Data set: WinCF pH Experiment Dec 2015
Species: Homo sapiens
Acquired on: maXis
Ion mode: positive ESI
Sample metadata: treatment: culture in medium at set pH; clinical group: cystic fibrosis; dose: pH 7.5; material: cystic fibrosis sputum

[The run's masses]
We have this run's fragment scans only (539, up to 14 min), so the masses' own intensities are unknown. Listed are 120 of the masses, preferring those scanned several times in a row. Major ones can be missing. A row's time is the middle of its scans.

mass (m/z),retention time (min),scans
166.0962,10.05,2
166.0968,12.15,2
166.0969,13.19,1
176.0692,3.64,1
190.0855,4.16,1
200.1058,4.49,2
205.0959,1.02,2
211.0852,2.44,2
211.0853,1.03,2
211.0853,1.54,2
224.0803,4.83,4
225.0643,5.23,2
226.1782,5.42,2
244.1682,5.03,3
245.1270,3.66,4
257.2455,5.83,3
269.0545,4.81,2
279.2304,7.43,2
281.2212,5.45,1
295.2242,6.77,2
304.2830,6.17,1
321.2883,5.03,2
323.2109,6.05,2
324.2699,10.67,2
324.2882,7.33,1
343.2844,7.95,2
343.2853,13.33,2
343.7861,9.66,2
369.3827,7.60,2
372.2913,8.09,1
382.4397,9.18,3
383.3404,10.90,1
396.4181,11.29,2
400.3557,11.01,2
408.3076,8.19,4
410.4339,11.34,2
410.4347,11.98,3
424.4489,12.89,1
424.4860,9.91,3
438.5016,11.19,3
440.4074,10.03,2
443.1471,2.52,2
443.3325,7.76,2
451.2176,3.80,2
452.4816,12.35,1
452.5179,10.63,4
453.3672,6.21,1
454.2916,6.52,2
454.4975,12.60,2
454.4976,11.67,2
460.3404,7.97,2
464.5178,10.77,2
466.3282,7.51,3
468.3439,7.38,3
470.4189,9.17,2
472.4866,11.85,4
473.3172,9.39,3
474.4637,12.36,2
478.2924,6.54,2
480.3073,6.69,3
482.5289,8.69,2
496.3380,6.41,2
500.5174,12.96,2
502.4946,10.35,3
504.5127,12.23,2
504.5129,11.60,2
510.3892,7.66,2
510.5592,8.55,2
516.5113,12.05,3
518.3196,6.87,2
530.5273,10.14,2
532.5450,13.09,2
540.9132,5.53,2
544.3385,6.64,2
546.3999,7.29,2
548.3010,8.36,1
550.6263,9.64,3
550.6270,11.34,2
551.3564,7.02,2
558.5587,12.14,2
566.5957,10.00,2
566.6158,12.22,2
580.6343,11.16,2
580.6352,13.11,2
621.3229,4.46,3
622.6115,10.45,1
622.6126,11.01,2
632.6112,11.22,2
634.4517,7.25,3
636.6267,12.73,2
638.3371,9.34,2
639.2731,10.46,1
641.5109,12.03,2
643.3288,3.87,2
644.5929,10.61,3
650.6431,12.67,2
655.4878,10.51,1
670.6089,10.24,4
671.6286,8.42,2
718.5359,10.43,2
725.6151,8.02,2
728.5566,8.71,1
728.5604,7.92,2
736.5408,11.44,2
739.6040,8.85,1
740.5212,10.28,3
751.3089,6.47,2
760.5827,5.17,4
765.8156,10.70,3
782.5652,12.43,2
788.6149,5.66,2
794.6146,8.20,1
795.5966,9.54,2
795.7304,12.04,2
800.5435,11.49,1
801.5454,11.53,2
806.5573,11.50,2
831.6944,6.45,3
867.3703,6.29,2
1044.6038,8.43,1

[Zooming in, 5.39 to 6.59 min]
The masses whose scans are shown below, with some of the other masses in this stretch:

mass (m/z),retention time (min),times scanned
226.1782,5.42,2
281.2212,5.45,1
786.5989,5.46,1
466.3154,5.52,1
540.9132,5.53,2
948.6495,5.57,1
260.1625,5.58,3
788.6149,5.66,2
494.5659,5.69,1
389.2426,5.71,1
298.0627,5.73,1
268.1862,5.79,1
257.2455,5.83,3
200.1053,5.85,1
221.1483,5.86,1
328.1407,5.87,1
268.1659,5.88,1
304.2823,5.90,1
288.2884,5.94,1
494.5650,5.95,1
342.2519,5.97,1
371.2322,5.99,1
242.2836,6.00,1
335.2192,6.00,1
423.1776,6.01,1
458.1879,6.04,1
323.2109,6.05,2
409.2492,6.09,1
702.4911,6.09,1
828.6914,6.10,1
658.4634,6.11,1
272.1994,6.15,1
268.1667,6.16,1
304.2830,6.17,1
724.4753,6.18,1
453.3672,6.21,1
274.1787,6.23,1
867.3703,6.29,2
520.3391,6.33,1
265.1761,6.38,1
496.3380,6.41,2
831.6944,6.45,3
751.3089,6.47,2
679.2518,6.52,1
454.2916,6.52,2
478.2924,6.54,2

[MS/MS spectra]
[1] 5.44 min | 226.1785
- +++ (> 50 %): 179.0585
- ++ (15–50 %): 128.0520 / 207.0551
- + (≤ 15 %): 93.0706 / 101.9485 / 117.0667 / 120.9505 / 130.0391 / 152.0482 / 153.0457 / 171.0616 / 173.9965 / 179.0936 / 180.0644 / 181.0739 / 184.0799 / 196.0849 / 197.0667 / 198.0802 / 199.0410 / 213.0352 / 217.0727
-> Tentative composition C13H24NO2+. Some main peaks are unassigned, so the spectrum may be mixed.

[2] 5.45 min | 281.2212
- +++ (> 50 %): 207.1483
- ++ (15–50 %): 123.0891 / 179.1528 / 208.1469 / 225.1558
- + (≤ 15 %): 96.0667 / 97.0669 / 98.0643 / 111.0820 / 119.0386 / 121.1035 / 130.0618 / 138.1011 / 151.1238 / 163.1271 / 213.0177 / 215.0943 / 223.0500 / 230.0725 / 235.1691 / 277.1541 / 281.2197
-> Tentative composition C16H29N2O2+. Some main peaks are unassigned, so the spectrum may be mixed.

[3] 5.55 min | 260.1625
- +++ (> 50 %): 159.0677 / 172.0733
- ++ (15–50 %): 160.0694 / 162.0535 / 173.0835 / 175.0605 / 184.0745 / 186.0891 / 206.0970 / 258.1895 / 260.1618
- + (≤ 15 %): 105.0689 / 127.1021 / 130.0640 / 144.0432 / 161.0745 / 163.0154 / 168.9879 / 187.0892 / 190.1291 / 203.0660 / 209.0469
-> Likely formula C16H21NO2 ([M+H]+, ion C16H22NO2+). Some main peaks are unassigned, so the spectrum may be mixed.

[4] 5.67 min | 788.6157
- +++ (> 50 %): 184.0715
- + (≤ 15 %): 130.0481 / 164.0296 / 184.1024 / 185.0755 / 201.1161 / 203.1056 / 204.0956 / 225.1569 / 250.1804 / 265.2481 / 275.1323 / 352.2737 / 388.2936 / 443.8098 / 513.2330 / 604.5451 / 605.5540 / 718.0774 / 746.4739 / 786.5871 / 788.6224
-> Lipid: PC 36:1 (C44H86NO8P, [M+H]+).
Peaks: 788.6224 = C44H87NO8P+ (precursor) | 605.5540 = C42H71NO+• | 388.2936 = C21H43NO3P+ | 250.1804 = C15H24NO2+ | 203.1056 = C13H15O2+ | 184.0715 = C5H15NO4P+

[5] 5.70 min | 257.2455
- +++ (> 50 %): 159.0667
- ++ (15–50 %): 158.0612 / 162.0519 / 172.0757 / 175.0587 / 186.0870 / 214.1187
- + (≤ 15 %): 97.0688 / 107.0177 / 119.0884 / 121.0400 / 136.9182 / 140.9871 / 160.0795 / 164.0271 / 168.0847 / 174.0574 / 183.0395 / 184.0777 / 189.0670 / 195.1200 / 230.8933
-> Tentative composition C16H33O2+. Some main peaks are unassigned, so the spectrum may be mixed.

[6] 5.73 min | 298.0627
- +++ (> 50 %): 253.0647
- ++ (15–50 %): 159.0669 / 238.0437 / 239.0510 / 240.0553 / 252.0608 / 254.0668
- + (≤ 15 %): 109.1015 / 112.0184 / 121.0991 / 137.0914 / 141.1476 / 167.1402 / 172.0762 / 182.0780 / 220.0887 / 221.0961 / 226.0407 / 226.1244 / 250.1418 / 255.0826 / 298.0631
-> Tentative composition C15H12N3O2S+. A better scan would help confirm this.

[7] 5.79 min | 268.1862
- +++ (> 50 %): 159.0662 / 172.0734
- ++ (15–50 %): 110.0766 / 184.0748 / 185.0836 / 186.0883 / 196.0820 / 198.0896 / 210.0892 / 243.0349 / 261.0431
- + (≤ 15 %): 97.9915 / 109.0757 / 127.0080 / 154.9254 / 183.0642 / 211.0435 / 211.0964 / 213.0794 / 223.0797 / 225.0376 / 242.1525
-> No annotation.

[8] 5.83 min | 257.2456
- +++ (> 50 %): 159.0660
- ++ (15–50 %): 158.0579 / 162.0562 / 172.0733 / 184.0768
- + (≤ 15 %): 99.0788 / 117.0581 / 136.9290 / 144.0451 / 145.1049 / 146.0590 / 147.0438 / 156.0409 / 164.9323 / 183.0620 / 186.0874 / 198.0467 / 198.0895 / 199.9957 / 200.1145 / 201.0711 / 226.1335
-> Tentative composition C16H33O2+. Some main peaks are unassigned, so the spectrum may be mixed.

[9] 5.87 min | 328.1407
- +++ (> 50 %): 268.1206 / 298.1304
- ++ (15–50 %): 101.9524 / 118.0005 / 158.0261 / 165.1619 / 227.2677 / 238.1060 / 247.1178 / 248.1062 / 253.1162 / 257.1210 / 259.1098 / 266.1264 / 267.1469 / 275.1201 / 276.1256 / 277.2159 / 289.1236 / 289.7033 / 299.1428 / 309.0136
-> Neutral losses: CH2O to 298.1304, C2H4O2 to 268.1206.

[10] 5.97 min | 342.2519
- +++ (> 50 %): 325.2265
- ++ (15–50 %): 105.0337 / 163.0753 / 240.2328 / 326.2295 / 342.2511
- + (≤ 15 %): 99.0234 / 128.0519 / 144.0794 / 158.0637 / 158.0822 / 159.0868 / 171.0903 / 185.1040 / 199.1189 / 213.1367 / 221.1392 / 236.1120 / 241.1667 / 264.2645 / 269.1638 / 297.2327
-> Tentative composition C21H32N3O+. Confidence 0.57.
Peaks: 342.2511 = C21H32N3O+ (precursor) | 325.2265 = C21H29N2O+ loss of NH3 | 297.2327 = C20H29N2+ loss of CH3NO | 269.1638 = C17H21N2O+ loss of C4H11N | 213.1367 = C14H17N2+ | 171.0903 = C11H11N2+ | 144.0794 = C10H10N+ | 105.0337 = C7H5O+

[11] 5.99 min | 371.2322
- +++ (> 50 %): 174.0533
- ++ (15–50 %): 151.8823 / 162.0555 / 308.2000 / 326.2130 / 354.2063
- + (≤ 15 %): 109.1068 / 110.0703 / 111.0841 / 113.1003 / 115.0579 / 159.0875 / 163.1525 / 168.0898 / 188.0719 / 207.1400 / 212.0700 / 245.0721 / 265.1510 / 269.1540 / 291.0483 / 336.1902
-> Neutral losses: NH3 to 354.2063, CH3NO to 326.2130. Fragments with one fitting formula: 110.0703 C5H8N3+.

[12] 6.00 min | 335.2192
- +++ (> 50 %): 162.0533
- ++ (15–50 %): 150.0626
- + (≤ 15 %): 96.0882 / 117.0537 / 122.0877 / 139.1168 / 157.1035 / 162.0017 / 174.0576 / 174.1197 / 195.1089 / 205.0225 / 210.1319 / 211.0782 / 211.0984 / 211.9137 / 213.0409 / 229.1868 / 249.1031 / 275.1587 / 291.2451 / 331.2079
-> Fragments with one fitting formula: 117.0537 C5H9O3+.

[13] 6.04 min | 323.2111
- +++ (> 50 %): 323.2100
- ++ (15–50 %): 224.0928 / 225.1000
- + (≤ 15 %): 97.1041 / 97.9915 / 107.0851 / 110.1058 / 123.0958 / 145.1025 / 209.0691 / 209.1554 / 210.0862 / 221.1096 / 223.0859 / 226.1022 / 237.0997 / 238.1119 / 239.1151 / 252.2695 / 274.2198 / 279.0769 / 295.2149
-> Tentative composition C21H27N2O+. A better scan would help confirm this.

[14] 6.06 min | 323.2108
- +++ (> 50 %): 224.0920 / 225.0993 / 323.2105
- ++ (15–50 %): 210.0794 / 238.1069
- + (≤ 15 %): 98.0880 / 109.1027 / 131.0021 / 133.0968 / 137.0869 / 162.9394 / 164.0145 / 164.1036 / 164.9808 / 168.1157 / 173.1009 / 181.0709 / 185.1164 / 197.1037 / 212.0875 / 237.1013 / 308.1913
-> Likely formula C21H26N2O ([M+H]+, ion C21H27N2O+).

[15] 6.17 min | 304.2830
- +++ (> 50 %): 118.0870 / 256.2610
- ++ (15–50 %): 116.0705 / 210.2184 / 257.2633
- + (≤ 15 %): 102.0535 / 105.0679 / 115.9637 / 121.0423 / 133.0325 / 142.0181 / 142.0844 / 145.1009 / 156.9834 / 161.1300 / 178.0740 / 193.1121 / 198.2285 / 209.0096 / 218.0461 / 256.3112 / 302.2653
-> The ion is C17H38NO3+.

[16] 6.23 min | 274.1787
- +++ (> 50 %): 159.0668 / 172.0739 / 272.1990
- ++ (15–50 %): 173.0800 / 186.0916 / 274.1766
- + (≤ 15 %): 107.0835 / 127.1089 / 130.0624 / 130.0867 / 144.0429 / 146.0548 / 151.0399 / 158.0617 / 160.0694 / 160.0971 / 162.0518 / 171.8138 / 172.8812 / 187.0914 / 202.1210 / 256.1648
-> Likely formula C17H23NO2 ([M+H]+, ion C17H24NO2+). Confidence 0.95.
Structure candidates for C17H23NO2 [M+H]+, most likely first: 0.38 2-n-octyl-4-hydroxyquinoline N-oxide, CCCCCCCCc1cc(O)c2ccccc2[n+]1[O-] | 0.09 2-heptyl-1-methoxy-4(1H)-quinolinone, CCCCCCCc1cc(=O)c2ccccc2n1OC | 0.03 3-heptyl-1-hydroxy-2-methylquinolin-4-one, CCCCCCCc1c(C)n(O)c2ccccc2c1=O | 0.50 something else
Peaks: 274.1766 = C17H24NO2+ (precursor) | 202.1210 = C13H16NO+ loss of C4H8O | 186.0916 = C12H12NO+ loss of C5H12O | 172.0739 = C11H10NO+ | 159.0668 = C10H9NO+• | 144.0429 = C9H6NO+ | 130.0867 = C6H12NO2+

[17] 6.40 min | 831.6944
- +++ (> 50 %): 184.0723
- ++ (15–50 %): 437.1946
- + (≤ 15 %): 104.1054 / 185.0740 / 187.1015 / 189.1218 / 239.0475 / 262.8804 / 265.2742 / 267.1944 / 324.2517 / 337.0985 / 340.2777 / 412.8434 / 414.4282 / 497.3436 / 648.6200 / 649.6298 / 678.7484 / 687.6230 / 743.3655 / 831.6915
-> Tentative composition C47H96N2O7P+. A better scan would help confirm this. Confidence 0.73.
Peaks: 831.6915 = C47H96N2O7P+ (precursor) | 678.7484 = C46H96NO+ | 649.6298 = C46H81O+ | 414.4282 = C26H56NO2+ | 324.2517 = C19H34NO3+ | 267.1944 = C16H27O3+ | 189.1218 = C8H17N2O3+ | 184.0723 = C5H15NO4P+

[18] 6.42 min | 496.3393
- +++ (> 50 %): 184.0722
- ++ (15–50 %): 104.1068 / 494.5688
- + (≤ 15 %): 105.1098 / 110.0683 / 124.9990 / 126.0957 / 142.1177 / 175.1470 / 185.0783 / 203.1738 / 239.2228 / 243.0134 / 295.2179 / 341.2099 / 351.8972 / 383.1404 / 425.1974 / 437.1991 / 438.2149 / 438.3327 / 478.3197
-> Fragments are those of a lysophosphatidylcholine. Mass fits LPC 16:0, C24H50NO7P, as [M+H]+. Branching and the place of the chain on the backbone are not determined.
Peaks: 438.3327 = C22H49NO5P+ loss of C2H2O2 | 341.2099 = C15H34O6P+ | 184.0722 = C5H15NO4P+ | 175.1470 = C13H19+ | 124.9990 = C2H6O4P+ | 104.1068 = C5H14NO+

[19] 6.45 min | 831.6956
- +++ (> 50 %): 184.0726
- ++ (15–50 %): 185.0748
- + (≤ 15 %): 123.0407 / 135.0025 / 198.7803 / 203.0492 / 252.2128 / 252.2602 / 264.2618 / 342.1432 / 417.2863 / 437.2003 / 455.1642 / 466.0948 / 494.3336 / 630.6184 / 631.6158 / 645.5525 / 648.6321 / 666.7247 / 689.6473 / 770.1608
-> Tentative composition C47H96N2O7P+. A better scan would help confirm this. Confidence 0.71.
Peaks: 645.5525 = C38H78O5P+ | 630.6184 = C42H80NO2+ | 342.1432 = C16H25NO5P+ | 184.0726 = C5H15NO4P+ | 123.0407 = C2H7N2O4+

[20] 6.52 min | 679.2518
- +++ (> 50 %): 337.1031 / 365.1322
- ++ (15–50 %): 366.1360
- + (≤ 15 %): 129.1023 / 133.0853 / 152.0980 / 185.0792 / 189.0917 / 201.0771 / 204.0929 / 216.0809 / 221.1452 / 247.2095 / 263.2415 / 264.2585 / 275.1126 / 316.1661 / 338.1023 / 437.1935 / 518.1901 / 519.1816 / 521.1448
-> Fragments with one fitting formula: 129.1023 C6H13N2O+.

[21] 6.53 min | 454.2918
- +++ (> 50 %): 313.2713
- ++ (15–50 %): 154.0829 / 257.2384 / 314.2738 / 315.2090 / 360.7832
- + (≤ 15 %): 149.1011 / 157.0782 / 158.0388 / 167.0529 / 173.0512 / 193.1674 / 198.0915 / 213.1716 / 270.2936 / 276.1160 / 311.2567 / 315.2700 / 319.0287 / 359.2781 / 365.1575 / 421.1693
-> LPE 16:0, C21H44NO7P, [M+H]+; lysophosphatidylethanolamine by its class-specific fragments. Branching and the place of the chain on the backbone are not determined.
Peaks: 313.2713 = C19H37O3+ | 311.2567 = C19H35O3+ | 198.0915 = C13H12NO+

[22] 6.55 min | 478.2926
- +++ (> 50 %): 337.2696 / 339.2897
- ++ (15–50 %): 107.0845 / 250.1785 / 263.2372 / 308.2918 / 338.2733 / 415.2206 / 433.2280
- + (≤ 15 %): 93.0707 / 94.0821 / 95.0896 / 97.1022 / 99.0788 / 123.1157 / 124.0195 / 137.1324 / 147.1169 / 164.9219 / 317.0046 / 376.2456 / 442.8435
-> Fragments are those of a lysophosphatidylethanolamine. Mass fits LPE 18:2, C23H44NO7P, as [M+H]+. The chain is known only by its carbons and double bonds.
Peaks: 415.2206 = C21H36O6P+ | 376.2456 = C22H34NO4+ | 339.2897 = C21H39O3+ | 308.2918 = C20H38NO+ | 263.2372 = C18H31O+ | 250.1785 = C15H24NO2+ | 147.1169 = C11H15+ | 137.1324 = C10H17+ | 123.1157 = C9H15+ | 107.0845 = C8H11+ | 93.0707 = C7H9+

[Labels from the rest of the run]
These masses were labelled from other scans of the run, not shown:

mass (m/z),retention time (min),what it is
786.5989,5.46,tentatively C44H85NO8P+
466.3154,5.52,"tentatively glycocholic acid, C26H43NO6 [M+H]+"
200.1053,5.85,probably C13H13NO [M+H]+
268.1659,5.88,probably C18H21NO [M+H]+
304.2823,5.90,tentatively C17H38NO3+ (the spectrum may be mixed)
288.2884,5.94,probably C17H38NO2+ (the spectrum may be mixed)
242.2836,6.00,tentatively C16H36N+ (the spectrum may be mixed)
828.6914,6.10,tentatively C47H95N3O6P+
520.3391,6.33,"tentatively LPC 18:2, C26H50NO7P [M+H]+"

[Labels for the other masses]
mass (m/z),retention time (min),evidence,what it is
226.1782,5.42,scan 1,tentatively C13H24NO2+ (the spectrum may be mixed)
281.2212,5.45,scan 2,tentatively C16H29N2O2+ (the spectrum may be mixed)
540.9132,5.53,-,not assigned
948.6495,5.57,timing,probably [2M+NH4]+ of the molecule that gives 466.3154 (tentatively glycocholic acid)
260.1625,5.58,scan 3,probably C16H21NO2 [M+H]+ (the spectrum may be mixed)
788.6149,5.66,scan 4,"PC 36:1, C44H86NO8P [M+H]+"
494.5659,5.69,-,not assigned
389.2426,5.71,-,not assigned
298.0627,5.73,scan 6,tentatively C15H12N3O2S+
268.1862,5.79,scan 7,not assigned
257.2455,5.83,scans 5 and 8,tentatively C16H33O2+ (the spectrum may be mixed)
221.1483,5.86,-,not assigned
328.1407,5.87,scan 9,not assigned
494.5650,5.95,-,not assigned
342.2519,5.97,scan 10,tentatively C21H32N3O+
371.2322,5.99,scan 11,not assigned
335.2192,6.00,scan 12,not assigned
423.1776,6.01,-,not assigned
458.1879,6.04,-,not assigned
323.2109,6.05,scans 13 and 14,probably C21H26N2O [M+H]+
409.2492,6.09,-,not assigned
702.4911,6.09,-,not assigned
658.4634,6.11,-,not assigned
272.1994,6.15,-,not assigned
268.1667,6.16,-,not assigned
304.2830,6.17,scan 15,probably C17H38NO3+
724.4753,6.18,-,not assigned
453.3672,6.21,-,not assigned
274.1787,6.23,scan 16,probably C17H23NO2 [M+H]+
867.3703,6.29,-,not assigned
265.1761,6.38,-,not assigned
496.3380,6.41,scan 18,"LPC 16:0, C24H50NO7P [M+H]+"
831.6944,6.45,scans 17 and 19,tentatively C47H96N2O7P+
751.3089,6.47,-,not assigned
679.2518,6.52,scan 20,not assigned
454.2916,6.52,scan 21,"LPE 16:0, C21H44NO7P [M+H]+"
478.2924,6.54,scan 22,"LPE 18:2, C23H44NO7P [M+H]+"

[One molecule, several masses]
- At 5.52 min, 2 masses probably come from one molecule, tentatively glycocholic acid (C26H43NO6): 466.3154 [M+H]+ and 948.6495 [2M+NH4]+.